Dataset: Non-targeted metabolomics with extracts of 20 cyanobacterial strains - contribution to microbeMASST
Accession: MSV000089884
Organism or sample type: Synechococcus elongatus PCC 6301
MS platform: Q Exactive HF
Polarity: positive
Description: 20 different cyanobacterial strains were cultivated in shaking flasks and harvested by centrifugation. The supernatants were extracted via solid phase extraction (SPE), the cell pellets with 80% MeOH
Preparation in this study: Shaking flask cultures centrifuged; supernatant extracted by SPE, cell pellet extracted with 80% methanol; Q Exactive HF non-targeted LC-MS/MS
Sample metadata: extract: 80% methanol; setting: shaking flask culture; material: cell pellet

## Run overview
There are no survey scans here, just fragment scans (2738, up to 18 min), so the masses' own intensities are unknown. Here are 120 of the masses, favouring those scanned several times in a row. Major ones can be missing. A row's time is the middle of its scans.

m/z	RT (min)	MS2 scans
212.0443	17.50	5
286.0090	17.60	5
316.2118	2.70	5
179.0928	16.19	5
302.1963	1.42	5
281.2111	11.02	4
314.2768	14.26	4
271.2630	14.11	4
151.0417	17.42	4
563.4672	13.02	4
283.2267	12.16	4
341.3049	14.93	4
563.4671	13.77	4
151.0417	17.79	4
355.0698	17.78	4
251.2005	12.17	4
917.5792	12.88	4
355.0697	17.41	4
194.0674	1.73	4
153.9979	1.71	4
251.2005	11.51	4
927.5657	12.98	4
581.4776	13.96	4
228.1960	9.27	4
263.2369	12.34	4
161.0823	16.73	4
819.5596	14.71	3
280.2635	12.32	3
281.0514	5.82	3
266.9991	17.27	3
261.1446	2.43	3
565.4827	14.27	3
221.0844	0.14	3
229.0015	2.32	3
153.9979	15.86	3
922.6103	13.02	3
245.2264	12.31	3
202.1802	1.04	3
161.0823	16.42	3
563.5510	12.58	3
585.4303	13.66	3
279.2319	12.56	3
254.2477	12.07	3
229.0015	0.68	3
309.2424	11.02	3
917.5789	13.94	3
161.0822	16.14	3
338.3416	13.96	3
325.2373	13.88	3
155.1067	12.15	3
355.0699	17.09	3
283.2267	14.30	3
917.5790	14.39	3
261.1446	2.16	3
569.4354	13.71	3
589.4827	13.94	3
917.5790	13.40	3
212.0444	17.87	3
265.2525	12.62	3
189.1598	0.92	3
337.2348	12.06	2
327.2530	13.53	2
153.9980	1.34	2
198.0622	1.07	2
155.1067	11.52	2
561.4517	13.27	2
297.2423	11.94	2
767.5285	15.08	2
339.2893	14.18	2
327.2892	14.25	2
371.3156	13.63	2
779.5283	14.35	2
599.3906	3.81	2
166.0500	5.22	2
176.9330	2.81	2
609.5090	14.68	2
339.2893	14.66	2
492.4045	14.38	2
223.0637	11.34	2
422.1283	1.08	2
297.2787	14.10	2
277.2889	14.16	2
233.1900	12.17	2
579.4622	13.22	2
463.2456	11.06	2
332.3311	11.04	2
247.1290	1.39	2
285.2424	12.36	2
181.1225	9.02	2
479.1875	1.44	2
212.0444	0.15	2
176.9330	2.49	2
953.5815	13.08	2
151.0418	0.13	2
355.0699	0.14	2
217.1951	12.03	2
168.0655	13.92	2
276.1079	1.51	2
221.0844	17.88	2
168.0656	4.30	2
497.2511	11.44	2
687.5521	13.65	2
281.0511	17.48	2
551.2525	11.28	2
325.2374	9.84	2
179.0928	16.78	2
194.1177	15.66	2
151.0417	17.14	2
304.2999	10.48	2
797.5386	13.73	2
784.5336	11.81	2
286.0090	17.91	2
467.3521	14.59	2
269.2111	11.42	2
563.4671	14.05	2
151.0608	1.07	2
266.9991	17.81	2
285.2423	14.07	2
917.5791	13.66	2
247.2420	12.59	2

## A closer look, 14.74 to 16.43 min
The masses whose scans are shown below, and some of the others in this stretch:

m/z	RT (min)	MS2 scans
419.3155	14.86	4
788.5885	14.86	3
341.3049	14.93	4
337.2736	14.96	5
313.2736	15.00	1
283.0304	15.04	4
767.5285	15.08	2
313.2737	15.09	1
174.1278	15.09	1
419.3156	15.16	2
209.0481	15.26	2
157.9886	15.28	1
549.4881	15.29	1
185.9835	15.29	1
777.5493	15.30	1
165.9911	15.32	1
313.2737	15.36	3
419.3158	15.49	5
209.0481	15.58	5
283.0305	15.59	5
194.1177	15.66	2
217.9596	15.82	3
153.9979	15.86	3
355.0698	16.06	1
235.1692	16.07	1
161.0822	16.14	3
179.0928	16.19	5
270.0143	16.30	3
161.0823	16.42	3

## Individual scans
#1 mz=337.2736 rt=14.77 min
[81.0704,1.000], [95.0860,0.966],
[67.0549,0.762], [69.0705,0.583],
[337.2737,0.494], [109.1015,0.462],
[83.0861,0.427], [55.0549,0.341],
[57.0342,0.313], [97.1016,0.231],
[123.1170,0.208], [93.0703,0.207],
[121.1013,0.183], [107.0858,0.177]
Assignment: Probably MG 18:2, C21H38O4, as [M+H-H2O]+.
Peak formulas, by exact mass:
- 55.0549 C4H7+
- 57.0342 C3H5O+
- 67.0549 C5H7+
- 69.0705 C5H9+
- 81.0704 C6H9+
- 83.0861 C6H11+
- 93.0703 C7H9+
- 95.0860 C7H11+
- 97.1016 C7H13+
- 107.0858 C8H11+
- 109.1015 C8H13+
- 121.1013 C9H13+
- 123.1170 C9H15+
- 337.2737 C21H37O3+ (precursor)

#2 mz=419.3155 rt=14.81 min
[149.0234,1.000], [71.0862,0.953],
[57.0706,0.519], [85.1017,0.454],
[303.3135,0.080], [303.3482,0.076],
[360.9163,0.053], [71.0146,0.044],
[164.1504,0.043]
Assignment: Fragments with one fitting formula: 149.0234 C8H5O3+, 85.1017 C6H13+, 71.0862 C5H11+.

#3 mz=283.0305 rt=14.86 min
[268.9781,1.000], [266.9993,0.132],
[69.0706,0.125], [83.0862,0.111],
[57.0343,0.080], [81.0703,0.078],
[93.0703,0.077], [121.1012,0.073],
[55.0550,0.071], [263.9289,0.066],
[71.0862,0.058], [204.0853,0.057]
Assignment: Reads as inorganic or metal-containing ion. A better scan would help confirm this.

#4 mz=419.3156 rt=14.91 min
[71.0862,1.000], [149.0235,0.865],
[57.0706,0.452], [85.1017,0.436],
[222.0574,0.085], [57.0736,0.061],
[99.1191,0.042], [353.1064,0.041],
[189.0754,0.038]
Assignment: Fragments with one fitting formula: 149.0235 C8H5O3+, 85.1017 C6H13+, 71.0862 C5H11+.

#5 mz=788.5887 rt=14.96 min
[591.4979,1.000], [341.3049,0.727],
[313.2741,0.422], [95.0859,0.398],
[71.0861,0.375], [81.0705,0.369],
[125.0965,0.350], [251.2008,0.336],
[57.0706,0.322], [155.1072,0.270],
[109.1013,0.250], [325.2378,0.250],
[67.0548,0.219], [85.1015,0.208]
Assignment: Fragments with one fitting formula: 155.1072 C9H15O2+, 125.0965 C8H13O+, 109.1013 C8H13+, 95.0859 C7H11+, 85.1015 C6H13+, 81.0705 C6H9+, 71.0861 C5H11+, 67.0548 C5H7+.

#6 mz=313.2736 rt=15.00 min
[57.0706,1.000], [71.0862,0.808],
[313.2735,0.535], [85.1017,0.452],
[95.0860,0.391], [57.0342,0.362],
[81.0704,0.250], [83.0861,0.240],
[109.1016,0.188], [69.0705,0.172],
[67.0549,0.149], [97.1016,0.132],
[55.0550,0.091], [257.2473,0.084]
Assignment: Probably MG 16:0, C19H38O4, as [M+H-H2O]+.
Peak formulas, by exact mass:
- 55.0550 C4H7+
- 57.0342 C3H5O+
- 57.0706 C4H9+
- 67.0549 C5H7+
- 69.0705 C5H9+
- 71.0862 C5H11+
- 81.0704 C6H9+
- 83.0861 C6H11+
- 85.1017 C6H13+
- 95.0860 C7H11+
- 97.1016 C7H13+
- 109.1016 C8H13+
- 313.2735 C19H37O3+ (precursor)

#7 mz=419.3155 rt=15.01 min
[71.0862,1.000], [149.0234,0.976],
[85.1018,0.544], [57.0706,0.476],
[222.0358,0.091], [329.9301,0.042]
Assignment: Candidate ion formulas, none certain: C26H43O4+, score 0.83. If right, neutral C26H42O4, [M+H]+. Under C26H43O4+: assigned product ions: 149.0234 C8H5O3+, 85.1018 C6H13+, 71.0862 C5H11+, 57.0706 C4H9+.

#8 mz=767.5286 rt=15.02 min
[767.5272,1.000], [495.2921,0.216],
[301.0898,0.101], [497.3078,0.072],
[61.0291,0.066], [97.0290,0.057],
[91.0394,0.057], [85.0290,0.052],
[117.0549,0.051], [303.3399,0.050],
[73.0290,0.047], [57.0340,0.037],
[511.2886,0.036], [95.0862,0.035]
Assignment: Fragments with one fitting formula: 117.0549 C5H9O3+, 97.0290 C5H5O2+, 95.0862 C7H11+, 91.0394 C3H7O3+, 85.0290 C4H5O2+, 73.0290 C3H5O2+, 57.0340 C3H5O+.

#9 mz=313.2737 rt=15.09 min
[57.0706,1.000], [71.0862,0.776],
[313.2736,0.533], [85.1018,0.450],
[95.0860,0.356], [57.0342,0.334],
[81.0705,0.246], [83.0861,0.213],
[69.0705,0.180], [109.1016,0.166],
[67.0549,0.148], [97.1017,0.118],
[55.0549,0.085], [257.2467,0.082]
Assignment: Probably MG 16:0, C19H38O4, as [M+H-H2O]+.
Peak formulas, by exact mass:
- 55.0549 C4H7+
- 57.0342 C3H5O+
- 57.0706 C4H9+
- 67.0549 C5H7+
- 69.0705 C5H9+
- 71.0862 C5H11+
- 81.0705 C6H9+
- 83.0861 C6H11+
- 85.1018 C6H13+
- 95.0860 C7H11+
- 97.1017 C7H13+
- 109.1016 C8H13+
- 313.2736 C19H37O3+ (precursor)

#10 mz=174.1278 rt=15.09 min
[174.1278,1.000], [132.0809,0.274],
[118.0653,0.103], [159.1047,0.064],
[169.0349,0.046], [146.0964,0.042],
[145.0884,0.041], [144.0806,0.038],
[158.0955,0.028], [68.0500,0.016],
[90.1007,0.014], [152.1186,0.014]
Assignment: Likely 2,2,4-Trimethyl-1,2-dihydroquinoline, CC1=CC(C)(C)Nc2ccccc21 (C12H15N, [M+H]+). Class: Quinolines and derivatives.
Ranked candidates for C12H15N [M+H]+:
- 2,2,4-Trimethyl-1,2-dihydroquinoline, CC1=CC(C)(C)Nc2ccccc21 85%
- none of these 15%
Peak formulas, by exact mass:
- 68.0500 C4H6N+
- 118.0653 C8H8N+ (C4H8 lost)
- 132.0809 C9H10N+ (C3H6 lost)
- 144.0806 C10H10N+ (C2H6 lost)
- 145.0884 C10H11N+•
- 146.0964 C10H12N+ (C2H4 lost)
- 159.1047 C11H13N+•
- 174.1278 C12H16N+ (precursor)

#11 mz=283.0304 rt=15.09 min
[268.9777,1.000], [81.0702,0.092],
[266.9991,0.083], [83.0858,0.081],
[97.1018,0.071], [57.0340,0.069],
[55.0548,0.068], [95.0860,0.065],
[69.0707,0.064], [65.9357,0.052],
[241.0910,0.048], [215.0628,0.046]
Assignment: Reads as inorganic or metal-containing ion. A better scan would help confirm this.

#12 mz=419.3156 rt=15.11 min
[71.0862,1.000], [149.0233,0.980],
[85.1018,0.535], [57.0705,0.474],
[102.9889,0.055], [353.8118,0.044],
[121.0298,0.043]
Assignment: Fragments with one fitting formula: 85.1018 C6H13+, 71.0862 C5H11+, 57.0705 C4H9+.

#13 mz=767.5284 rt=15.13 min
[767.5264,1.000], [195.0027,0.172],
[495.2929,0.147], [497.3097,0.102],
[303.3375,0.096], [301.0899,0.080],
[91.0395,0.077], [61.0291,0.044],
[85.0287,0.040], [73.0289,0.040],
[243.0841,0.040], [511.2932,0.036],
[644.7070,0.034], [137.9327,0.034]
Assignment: Fragments with one fitting formula: 91.0395 C3H7O3+, 85.0287 C4H5O2+, 73.0289 C3H5O2+.

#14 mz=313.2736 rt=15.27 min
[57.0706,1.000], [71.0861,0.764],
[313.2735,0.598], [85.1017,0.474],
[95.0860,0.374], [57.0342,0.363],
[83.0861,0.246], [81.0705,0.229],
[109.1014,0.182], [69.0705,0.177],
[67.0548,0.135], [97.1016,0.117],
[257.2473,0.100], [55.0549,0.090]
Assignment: Probably MG 16:0, C19H38O4, as [M+H-H2O]+.
Peak formulas, by exact mass:
- 55.0549 C4H7+
- 57.0342 C3H5O+
- 57.0706 C4H9+
- 67.0548 C5H7+
- 69.0705 C5H9+
- 71.0861 C5H11+
- 81.0705 C6H9+
- 83.0861 C6H11+
- 85.1017 C6H13+
- 95.0860 C7H11+
- 97.1016 C7H13+
- 109.1014 C8H13+
- 313.2735 C19H37O3+ (precursor)

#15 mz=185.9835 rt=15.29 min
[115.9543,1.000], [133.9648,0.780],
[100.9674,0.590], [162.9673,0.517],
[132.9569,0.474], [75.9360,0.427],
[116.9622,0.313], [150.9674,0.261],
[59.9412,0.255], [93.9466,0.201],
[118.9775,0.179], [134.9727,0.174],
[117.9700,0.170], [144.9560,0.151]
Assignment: Reads as inorganic or metal-containing ion.

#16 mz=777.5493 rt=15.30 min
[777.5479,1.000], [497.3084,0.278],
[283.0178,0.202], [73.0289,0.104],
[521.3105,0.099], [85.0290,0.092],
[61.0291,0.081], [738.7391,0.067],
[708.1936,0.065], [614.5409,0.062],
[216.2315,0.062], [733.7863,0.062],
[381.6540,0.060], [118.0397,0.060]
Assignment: Fragments with one fitting formula: 85.0290 C4H5O2+, 73.0289 C3H5O2+, 61.0291 C2H5O2+.

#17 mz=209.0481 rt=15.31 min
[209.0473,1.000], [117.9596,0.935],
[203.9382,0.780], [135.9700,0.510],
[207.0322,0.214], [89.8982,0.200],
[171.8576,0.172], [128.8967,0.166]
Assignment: Reads as inorganic or metal-containing ion. A better scan would help confirm this.

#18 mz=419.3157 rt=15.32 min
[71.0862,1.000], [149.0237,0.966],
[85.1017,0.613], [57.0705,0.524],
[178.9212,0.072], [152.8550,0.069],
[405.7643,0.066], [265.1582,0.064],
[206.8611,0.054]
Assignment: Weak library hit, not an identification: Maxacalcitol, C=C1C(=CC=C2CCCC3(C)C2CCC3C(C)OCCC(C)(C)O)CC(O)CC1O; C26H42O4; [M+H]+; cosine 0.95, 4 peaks. Candidate ion formulas, none certain: C26H43O4+, score 0.83. If right, neutral C26H42O4, [M+H]+. Under C26H43O4+: fragment formulas: 149.0237 C8H5O3+, 85.1017 C6H13+, 71.0862 C5H11+, 57.0705 C4H9+.

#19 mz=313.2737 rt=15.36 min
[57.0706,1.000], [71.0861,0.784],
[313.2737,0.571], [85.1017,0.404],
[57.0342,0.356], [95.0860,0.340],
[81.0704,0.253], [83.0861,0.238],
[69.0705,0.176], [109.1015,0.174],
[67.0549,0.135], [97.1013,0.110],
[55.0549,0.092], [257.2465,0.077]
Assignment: Probably MG 16:0, C19H38O4, as [M+H-H2O]+.
Peak formulas, by exact mass:
- 55.0549 C4H7+
- 57.0342 C3H5O+
- 57.0706 C4H9+
- 67.0549 C5H7+
- 69.0705 C5H9+
- 71.0861 C5H11+
- 81.0704 C6H9+
- 83.0861 C6H11+
- 85.1017 C6H13+
- 95.0860 C7H11+
- 97.1013 C7H13+
- 109.1015 C8H13+
- 313.2737 C19H37O3+ (precursor)

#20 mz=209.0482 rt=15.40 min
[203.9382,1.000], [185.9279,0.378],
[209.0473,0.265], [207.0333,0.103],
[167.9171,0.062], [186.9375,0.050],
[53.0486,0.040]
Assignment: Reads as inorganic or metal-containing ion.

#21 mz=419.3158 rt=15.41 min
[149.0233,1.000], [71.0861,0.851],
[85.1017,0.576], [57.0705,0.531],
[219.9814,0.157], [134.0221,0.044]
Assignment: Fragments with one fitting formula: 85.1017 C6H13+, 71.0861 C5H11+, 57.0705 C4H9+.

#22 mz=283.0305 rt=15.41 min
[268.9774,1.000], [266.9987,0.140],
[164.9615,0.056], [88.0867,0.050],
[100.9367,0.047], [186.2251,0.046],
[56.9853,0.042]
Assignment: Reads as inorganic or metal-containing ion.

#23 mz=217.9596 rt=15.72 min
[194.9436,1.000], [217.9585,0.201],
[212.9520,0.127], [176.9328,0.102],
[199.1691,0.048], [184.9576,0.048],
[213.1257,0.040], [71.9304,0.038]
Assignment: Reads as inorganic or metal-containing ion.

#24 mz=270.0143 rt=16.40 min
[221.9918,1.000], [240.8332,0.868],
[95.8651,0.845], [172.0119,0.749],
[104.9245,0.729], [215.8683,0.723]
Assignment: Reads as inorganic or metal-containing ion.

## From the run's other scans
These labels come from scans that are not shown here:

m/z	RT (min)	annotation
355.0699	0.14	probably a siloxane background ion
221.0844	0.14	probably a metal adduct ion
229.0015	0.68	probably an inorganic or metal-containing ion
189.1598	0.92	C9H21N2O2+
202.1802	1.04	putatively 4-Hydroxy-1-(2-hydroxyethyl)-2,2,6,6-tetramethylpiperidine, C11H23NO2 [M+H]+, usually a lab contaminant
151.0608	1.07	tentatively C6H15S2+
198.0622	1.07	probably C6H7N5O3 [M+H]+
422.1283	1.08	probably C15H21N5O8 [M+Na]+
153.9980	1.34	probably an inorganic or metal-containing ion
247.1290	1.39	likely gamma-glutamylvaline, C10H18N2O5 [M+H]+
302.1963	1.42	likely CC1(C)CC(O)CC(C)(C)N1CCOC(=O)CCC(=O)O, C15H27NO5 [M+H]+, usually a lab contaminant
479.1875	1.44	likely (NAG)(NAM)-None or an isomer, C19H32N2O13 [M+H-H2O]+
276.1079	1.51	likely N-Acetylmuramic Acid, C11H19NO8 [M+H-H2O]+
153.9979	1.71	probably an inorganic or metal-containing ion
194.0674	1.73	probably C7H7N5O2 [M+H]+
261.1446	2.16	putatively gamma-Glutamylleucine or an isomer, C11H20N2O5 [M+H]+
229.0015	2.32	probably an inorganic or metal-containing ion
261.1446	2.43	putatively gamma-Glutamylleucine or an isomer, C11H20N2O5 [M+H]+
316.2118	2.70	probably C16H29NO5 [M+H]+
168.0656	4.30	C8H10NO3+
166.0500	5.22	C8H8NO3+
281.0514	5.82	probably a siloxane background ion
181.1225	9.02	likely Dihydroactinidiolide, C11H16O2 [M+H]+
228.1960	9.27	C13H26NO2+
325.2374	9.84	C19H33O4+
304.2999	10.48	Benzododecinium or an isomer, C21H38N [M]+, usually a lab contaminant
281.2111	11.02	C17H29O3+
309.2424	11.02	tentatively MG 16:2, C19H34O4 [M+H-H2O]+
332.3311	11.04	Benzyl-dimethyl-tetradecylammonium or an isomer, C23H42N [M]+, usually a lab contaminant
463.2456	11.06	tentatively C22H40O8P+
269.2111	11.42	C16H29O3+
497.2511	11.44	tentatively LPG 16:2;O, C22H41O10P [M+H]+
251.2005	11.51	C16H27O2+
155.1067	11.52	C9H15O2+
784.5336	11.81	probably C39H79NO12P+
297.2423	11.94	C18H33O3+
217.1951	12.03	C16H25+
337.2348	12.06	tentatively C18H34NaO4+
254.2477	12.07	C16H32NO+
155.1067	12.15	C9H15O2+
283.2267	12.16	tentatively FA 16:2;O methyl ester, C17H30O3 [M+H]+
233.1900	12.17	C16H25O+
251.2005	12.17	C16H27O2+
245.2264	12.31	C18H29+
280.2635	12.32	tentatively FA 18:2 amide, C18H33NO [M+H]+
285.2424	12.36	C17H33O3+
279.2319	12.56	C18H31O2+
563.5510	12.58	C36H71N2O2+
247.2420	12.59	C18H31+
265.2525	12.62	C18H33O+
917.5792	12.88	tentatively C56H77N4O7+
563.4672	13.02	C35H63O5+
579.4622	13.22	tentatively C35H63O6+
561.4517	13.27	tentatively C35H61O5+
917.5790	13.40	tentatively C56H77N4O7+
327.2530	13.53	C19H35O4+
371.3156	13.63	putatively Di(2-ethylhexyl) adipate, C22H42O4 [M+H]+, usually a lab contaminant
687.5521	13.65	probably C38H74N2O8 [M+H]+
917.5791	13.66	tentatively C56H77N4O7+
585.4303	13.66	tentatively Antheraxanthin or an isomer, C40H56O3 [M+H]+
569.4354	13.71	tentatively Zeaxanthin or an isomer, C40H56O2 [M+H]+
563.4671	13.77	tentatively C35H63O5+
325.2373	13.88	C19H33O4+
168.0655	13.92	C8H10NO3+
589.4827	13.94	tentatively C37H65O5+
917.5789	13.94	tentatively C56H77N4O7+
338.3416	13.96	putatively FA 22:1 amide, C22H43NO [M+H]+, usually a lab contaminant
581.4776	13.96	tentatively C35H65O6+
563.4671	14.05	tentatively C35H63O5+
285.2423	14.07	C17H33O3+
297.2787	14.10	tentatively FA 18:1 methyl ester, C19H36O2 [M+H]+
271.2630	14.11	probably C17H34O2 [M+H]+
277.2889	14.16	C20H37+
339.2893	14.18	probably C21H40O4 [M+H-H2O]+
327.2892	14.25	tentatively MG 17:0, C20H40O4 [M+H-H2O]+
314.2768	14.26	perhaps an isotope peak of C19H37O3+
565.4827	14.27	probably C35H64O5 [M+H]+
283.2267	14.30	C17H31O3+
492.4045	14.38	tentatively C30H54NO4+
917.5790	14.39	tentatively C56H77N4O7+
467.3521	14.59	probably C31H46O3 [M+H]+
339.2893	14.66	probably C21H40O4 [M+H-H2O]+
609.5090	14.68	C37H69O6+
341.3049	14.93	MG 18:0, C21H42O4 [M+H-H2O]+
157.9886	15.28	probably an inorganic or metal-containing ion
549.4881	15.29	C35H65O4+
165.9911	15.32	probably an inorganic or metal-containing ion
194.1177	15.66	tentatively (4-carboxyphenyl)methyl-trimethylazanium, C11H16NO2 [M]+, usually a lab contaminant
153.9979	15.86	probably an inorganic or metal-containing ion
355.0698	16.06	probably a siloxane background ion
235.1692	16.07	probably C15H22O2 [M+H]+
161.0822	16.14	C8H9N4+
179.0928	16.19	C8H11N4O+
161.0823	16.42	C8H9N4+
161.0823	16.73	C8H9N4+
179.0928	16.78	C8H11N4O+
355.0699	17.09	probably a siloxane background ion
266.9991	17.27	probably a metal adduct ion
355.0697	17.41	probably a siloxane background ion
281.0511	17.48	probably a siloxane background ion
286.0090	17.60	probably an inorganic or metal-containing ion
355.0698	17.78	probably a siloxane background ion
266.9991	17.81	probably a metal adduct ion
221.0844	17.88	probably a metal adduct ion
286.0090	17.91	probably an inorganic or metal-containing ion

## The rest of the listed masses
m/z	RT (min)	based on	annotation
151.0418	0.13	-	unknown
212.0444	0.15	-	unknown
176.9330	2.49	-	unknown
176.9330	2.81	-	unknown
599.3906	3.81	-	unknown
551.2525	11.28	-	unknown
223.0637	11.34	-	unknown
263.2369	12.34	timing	probably [M+H-NH3]+ of the molecule that gives 280.2635 (tentatively FA 18:2 amide)
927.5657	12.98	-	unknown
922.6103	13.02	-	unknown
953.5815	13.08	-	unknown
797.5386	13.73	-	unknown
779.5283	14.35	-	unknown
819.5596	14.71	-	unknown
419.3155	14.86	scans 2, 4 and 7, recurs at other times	unknown (perhaps background, or a peak's tail)
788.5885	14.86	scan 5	unknown
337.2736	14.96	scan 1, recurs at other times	likely MG 18:2, C21H38O4 [M+H-H2O]+ (perhaps background, or a peak's tail)
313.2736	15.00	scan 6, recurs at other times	likely MG 16:0, C19H38O4 [M+H-H2O]+ (perhaps background, or a peak's tail)
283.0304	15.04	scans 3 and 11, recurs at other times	probably an inorganic or metal-containing ion (perhaps background, or a peak's tail)
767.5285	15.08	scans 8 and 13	unknown
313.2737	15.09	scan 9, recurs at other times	likely MG 16:0, C19H38O4 [M+H-H2O]+ (perhaps background, or a peak's tail)
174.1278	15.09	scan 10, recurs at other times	likely 2,2,4-Trimethyl-1,2-dihydroquinoline, C12H15N [M+H]+, usually a lab contaminant (perhaps background, or a peak's tail)
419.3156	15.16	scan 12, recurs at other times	unknown (perhaps background, or a peak's tail)
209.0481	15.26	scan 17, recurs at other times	probably an inorganic or metal-containing ion (perhaps background, or a peak's tail)
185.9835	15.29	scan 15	probably an inorganic or metal-containing ion
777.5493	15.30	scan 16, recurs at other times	unknown (perhaps background, or a peak's tail)
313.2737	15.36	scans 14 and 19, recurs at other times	likely MG 16:0, C19H38O4 [M+H-H2O]+ (perhaps background, or a peak's tail)
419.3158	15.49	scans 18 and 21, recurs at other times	unknown (perhaps background, or a peak's tail)
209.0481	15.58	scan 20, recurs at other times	probably an inorganic or metal-containing ion (perhaps background, or a peak's tail)
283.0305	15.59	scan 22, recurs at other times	probably an inorganic or metal-containing ion (perhaps background, or a peak's tail)
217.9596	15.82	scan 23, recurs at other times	probably an inorganic or metal-containing ion (perhaps background, or a peak's tail)
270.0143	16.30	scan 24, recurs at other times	probably an inorganic or metal-containing ion (perhaps background, or a peak's tail)
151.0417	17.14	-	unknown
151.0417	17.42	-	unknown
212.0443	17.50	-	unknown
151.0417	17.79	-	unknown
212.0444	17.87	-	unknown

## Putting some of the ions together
- At 12.32 min, 2 masses probably come from one molecule, tentatively FA 18:2 amide (C18H33NO): 280.2635 [M+H]+ and 263.2369 [M+H-NH3]+.